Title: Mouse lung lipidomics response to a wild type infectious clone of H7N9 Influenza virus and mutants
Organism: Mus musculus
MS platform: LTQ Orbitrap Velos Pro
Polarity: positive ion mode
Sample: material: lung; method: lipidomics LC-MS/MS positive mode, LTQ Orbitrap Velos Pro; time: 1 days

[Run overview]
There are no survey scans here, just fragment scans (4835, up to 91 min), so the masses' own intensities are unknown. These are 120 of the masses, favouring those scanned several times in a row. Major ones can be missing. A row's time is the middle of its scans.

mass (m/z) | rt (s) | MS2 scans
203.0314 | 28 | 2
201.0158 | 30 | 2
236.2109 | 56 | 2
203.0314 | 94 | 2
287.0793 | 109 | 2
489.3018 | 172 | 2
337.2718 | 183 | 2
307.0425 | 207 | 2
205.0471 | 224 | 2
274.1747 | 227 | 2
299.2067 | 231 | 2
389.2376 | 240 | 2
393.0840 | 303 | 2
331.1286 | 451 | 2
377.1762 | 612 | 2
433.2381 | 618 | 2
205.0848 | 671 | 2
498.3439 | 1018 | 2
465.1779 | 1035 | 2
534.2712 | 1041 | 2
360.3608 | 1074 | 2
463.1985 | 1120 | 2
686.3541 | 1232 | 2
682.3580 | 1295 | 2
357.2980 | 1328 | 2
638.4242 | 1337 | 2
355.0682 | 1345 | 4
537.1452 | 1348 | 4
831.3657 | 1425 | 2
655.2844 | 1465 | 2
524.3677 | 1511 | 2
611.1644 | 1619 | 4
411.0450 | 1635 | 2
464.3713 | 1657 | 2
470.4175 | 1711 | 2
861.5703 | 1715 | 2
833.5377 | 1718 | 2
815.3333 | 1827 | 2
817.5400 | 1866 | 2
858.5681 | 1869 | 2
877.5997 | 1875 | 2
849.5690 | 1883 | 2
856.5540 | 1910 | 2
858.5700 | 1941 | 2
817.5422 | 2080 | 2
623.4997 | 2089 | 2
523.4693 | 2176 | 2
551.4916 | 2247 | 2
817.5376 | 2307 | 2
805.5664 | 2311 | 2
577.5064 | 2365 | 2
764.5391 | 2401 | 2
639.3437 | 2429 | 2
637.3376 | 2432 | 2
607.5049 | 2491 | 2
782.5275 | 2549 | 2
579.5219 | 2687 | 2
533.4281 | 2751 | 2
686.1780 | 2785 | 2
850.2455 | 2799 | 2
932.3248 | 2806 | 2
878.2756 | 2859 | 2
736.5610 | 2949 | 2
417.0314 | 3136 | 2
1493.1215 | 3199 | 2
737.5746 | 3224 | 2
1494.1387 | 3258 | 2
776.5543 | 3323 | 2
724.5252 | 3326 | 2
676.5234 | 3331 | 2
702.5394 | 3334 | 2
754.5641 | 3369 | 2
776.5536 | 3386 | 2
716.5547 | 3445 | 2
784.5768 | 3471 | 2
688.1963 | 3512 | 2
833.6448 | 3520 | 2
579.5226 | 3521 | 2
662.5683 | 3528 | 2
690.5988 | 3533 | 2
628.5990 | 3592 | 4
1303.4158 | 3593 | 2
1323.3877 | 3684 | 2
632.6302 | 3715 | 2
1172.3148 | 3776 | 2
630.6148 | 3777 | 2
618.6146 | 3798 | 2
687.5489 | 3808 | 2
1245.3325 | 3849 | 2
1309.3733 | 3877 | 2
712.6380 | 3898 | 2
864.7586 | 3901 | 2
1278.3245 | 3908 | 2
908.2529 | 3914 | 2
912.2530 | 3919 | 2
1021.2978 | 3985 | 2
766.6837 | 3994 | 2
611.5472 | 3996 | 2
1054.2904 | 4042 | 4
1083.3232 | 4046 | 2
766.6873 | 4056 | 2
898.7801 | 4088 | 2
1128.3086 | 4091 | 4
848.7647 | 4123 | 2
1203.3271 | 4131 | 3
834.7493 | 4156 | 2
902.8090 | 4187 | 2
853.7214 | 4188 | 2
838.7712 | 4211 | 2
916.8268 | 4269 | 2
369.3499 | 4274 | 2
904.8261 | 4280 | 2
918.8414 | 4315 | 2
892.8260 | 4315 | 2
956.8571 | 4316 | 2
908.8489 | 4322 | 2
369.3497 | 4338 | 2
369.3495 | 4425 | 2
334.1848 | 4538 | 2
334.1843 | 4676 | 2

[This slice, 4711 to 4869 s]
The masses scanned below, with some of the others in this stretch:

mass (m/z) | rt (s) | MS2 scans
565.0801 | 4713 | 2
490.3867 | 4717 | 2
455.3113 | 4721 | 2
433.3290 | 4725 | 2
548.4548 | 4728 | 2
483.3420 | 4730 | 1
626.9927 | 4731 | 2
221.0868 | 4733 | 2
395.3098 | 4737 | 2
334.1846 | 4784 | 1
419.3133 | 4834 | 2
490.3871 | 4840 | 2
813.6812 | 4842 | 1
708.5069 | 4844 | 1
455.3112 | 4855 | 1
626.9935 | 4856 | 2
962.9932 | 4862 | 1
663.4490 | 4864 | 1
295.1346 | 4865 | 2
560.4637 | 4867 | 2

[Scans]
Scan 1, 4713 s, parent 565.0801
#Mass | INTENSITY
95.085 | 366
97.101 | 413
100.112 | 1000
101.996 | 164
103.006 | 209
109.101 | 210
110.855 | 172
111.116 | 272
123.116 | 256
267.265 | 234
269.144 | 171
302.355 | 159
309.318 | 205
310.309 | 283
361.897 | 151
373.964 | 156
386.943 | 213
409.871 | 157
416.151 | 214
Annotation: Fragments with one fitting formula: 123.116 C9H15+, 111.116 C8H15+, 109.101 C8H13+, 100.112 C6H14N+, 97.101 C7H13+, 95.085 C7H11+. No confident formula. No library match.

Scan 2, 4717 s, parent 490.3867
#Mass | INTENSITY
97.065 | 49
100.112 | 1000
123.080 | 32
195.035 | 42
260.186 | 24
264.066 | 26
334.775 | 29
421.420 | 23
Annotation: Best ion formula, uncertain: C30H52NO4+. A better scan would help confirm this. (p = 0.83).
Peaks:
  97.065 C6H9O+
  100.112 C6H14N+

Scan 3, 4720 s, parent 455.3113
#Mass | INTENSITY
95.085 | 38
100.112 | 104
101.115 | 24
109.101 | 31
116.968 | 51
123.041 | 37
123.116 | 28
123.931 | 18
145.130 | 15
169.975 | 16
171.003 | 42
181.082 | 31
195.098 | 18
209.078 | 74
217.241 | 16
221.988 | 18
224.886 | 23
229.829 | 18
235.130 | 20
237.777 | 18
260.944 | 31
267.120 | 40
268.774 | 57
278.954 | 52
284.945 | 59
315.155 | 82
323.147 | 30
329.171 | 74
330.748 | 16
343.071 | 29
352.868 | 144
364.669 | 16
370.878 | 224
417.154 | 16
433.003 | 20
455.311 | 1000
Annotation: Best ion formula, uncertain: C27H44NaO4+.

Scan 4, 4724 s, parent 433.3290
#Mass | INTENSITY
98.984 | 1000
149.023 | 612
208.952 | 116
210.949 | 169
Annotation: Best ion formula, uncertain: C27H45O4+. Some main peaks are unassigned, so the spectrum may be mixed.

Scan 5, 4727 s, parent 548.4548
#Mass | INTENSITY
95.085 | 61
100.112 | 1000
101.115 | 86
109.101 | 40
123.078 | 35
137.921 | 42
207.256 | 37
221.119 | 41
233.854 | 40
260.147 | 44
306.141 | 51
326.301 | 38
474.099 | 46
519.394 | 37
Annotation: Best ion formula, uncertain: C34H60NO4+. The selected precursor is its M+2 isotope peak. (p = 0.55)

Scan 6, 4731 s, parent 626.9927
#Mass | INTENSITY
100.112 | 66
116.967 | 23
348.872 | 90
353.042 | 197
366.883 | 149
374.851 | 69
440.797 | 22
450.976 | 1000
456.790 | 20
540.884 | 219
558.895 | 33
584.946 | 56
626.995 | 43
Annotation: Likely inorganic or metal-containing ion. (p = 0.80)

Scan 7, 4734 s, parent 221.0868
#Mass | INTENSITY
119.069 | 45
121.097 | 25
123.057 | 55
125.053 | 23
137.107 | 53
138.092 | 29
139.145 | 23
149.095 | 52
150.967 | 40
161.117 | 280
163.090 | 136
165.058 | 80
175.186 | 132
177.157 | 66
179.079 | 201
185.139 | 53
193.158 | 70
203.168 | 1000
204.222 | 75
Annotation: Fragments with one fitting formula: 149.095 C10H13O+. No confident formula. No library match.

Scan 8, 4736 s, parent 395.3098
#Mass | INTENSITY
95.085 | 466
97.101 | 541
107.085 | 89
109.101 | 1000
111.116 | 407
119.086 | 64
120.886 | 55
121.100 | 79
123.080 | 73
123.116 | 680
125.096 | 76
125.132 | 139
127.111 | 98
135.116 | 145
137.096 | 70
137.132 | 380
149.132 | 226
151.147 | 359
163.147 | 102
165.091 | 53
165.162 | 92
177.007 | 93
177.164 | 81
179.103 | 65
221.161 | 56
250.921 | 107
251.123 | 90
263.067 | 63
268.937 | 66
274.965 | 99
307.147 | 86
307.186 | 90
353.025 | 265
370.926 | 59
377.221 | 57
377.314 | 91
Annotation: Fragments with one fitting formula: 165.162 C12H21+, 165.091 C10H13O2+, 163.147 C12H19+, 151.147 C11H19+, 149.132 C11H17+, 137.132 C10H17+, 137.096 C9H13O+, 135.116 C10H15+, 125.132 C9H17+, 125.096 C8H13O+, 123.116 C9H15+, 123.080 C8H11O+, 121.100 C9H13+, 111.116 C8H15+, 109.101 C8H13+, 107.085 C8H11+, 97.101 C7H13+, 95.085 C7H11+. No confident formula. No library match.

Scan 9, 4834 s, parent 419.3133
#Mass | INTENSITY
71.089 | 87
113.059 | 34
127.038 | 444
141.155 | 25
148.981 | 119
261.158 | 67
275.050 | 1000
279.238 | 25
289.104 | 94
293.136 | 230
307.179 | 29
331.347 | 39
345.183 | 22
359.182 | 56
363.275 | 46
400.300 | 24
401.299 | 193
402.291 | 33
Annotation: Best ion formula, uncertain: C26H43O4+. Some main peaks are unassigned, so the spectrum may be mixed.

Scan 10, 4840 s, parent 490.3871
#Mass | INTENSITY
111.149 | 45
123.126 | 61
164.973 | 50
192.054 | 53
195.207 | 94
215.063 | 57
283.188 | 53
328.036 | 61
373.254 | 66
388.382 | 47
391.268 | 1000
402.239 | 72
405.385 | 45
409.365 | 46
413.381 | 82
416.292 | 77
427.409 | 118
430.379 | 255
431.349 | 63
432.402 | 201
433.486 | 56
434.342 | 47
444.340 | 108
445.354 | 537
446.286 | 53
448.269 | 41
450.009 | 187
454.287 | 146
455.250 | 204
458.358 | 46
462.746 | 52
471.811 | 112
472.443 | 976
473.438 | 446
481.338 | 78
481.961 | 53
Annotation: Best ion formula, uncertain: C30H52NO4+.

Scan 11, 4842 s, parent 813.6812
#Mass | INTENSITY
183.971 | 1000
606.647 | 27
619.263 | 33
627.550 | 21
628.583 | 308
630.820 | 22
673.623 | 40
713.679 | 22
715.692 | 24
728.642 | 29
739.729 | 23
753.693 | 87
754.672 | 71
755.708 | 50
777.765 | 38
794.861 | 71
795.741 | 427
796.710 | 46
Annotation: Best ion formula, uncertain: C47H94N2O6P+. A better scan would help confirm this. Some main peaks are unassigned, so the spectrum may be mixed.

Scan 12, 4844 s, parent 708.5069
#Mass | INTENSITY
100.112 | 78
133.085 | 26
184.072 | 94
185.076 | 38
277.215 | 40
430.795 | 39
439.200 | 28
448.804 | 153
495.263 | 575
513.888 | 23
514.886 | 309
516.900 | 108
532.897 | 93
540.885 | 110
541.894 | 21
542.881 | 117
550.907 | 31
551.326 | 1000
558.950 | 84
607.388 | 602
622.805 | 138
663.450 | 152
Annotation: Losses from the precursor: C2H7N to 663.450. Fragments with one fitting formula: 100.112 C6H14N+. No confident formula. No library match.

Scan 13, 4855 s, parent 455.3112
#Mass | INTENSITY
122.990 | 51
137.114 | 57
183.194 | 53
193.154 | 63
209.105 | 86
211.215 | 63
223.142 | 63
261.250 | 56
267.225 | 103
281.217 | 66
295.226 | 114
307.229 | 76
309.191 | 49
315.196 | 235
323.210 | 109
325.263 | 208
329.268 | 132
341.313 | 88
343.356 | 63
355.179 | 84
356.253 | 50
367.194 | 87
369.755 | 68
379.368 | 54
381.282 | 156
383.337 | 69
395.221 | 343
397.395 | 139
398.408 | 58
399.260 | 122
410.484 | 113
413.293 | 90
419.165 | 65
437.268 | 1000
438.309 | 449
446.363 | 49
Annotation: Best ion formula, uncertain: C27H44NaO4+. A better scan would help confirm this.

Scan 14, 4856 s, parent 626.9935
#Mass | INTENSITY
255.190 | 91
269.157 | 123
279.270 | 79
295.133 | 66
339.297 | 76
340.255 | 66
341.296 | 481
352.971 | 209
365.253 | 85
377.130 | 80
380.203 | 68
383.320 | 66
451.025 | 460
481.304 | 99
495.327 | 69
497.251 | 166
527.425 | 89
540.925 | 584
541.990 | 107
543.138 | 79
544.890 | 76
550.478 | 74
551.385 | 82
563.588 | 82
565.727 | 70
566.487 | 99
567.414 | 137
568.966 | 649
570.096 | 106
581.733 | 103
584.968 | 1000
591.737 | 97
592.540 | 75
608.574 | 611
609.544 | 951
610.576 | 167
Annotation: Likely inorganic or metal-containing ion. A better scan would help confirm this. (p = 0.78)

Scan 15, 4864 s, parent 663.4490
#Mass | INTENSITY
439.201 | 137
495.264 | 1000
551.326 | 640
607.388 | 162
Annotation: [M+H]+ of C42H63O4P, probably Tris(2,4-di-tert-butylphenyl)phosphate, CC(C)(C)c1ccc(OP(=O)(Oc2ccc(C(C)(C)C)cc2C(C)(C)C)Oc2ccc(C(C)(C)C)cc2C(C)(C)C)c(C(C)(C)C)c1. (p = 0.80). Likely class: Organic phosphoric acids and derivatives.
Peaks:
  439.201 C26H32O4P+
  495.264 C30H40O4P+
  551.326 C34H48O4P+
  607.388 C38H56O4P+ (C4H8 lost)
Chance of each structure for C42H63O4P [M+H]+:
  Tris(2,4-di-tert-butylphenyl)phosphate, CC(C)(C)c1ccc(OP(=O)(Oc2ccc(C(C)(C)C)cc2C(C)(C)C)Oc2ccc(C(C)(C)C)cc2C(C)(C)C)c(C(C)(C)C)c1 (80%)
  tris(3,5-ditert-butylphenyl) phosphate, CC(C)(C)c1cc(OP(=O)(Oc2cc(C(C)(C)C)cc(C(C)(C)C)c2)Oc2cc(C(C)(C)C)cc(C(C)(C)C)c2)cc(C(C)(C)C)c1 (4%)
  none of these (16%)

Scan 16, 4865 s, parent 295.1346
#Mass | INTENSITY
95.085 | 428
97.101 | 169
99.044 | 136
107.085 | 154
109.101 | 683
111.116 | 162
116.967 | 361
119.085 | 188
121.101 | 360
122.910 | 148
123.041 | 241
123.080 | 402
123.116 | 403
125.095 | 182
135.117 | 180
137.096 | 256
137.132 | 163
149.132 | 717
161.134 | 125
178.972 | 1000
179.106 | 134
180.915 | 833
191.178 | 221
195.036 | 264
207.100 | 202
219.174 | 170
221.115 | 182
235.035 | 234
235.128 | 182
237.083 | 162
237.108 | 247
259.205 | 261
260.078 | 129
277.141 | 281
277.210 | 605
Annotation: Fragments with one fitting formula: 149.132 C11H17+, 137.132 C10H17+, 137.096 C9H13O+, 135.117 C10H15+, 125.095 C8H13O+, 123.116 C9H15+, 123.080 C8H11O+, 121.101 C9H13+, 119.085 C9H11+, 111.116 C8H15+, 109.101 C8H13+, 107.085 C8H11+, 99.044 C5H7O2+, 97.101 C7H13+, 95.085 C7H11+. No confident formula. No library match.

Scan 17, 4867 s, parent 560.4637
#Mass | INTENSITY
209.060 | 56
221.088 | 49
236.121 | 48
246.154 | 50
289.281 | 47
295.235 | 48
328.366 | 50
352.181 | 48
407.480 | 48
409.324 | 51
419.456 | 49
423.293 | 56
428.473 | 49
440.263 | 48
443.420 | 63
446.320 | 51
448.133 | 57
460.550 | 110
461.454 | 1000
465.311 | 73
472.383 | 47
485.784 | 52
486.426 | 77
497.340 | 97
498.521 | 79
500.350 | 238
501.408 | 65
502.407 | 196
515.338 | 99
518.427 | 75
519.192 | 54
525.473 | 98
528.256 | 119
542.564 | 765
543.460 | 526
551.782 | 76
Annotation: Best ion formula, uncertain: C35H62NO4+. A better scan would help confirm this. Some main peaks are unassigned, so the spectrum may be mixed.

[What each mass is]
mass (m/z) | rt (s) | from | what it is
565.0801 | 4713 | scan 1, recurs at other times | no label (perhaps background, or a peak's tail)
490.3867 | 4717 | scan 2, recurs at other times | tentatively C30H52NO4+ (perhaps background, or a peak's tail)
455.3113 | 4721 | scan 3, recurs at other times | tentatively C27H44NaO4+ (perhaps background, or a peak's tail)
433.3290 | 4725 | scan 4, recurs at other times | tentatively C27H45O4+ (the spectrum may be mixed) (perhaps background, or a peak's tail)
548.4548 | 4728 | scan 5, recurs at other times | perhaps an isotope peak of C34H60NO4+ (perhaps background, or a peak's tail)
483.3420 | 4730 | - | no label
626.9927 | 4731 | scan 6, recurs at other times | probably an inorganic or metal-containing ion (perhaps background, or a peak's tail)
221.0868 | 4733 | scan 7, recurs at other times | no label (perhaps background, or a peak's tail)
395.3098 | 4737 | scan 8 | no label
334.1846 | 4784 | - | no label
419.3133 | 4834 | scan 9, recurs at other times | tentatively C26H43O4+ (the spectrum may be mixed) (perhaps background, or a peak's tail)
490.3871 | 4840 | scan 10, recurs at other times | tentatively C30H52NO4+ (perhaps background, or a peak's tail)
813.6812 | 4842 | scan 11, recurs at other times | tentatively C47H94N2O6P+ (the spectrum may be mixed) (perhaps background, or a peak's tail)
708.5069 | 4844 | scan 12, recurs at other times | no label (perhaps background, or a peak's tail)
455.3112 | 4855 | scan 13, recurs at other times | tentatively C27H44NaO4+ (perhaps background, or a peak's tail)
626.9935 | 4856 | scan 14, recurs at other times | probably an inorganic or metal-containing ion (perhaps background, or a peak's tail)
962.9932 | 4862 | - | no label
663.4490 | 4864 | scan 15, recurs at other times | likely Tris(2,4-di-tert-butylphenyl)phosphate, C42H63O4P [M+H]+, usually a lab contaminant (perhaps background, or a peak's tail)
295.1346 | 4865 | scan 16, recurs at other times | no label (perhaps background, or a peak's tail)
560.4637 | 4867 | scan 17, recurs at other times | tentatively C35H62NO4+ (the spectrum may be mixed) (perhaps background, or a peak's tail)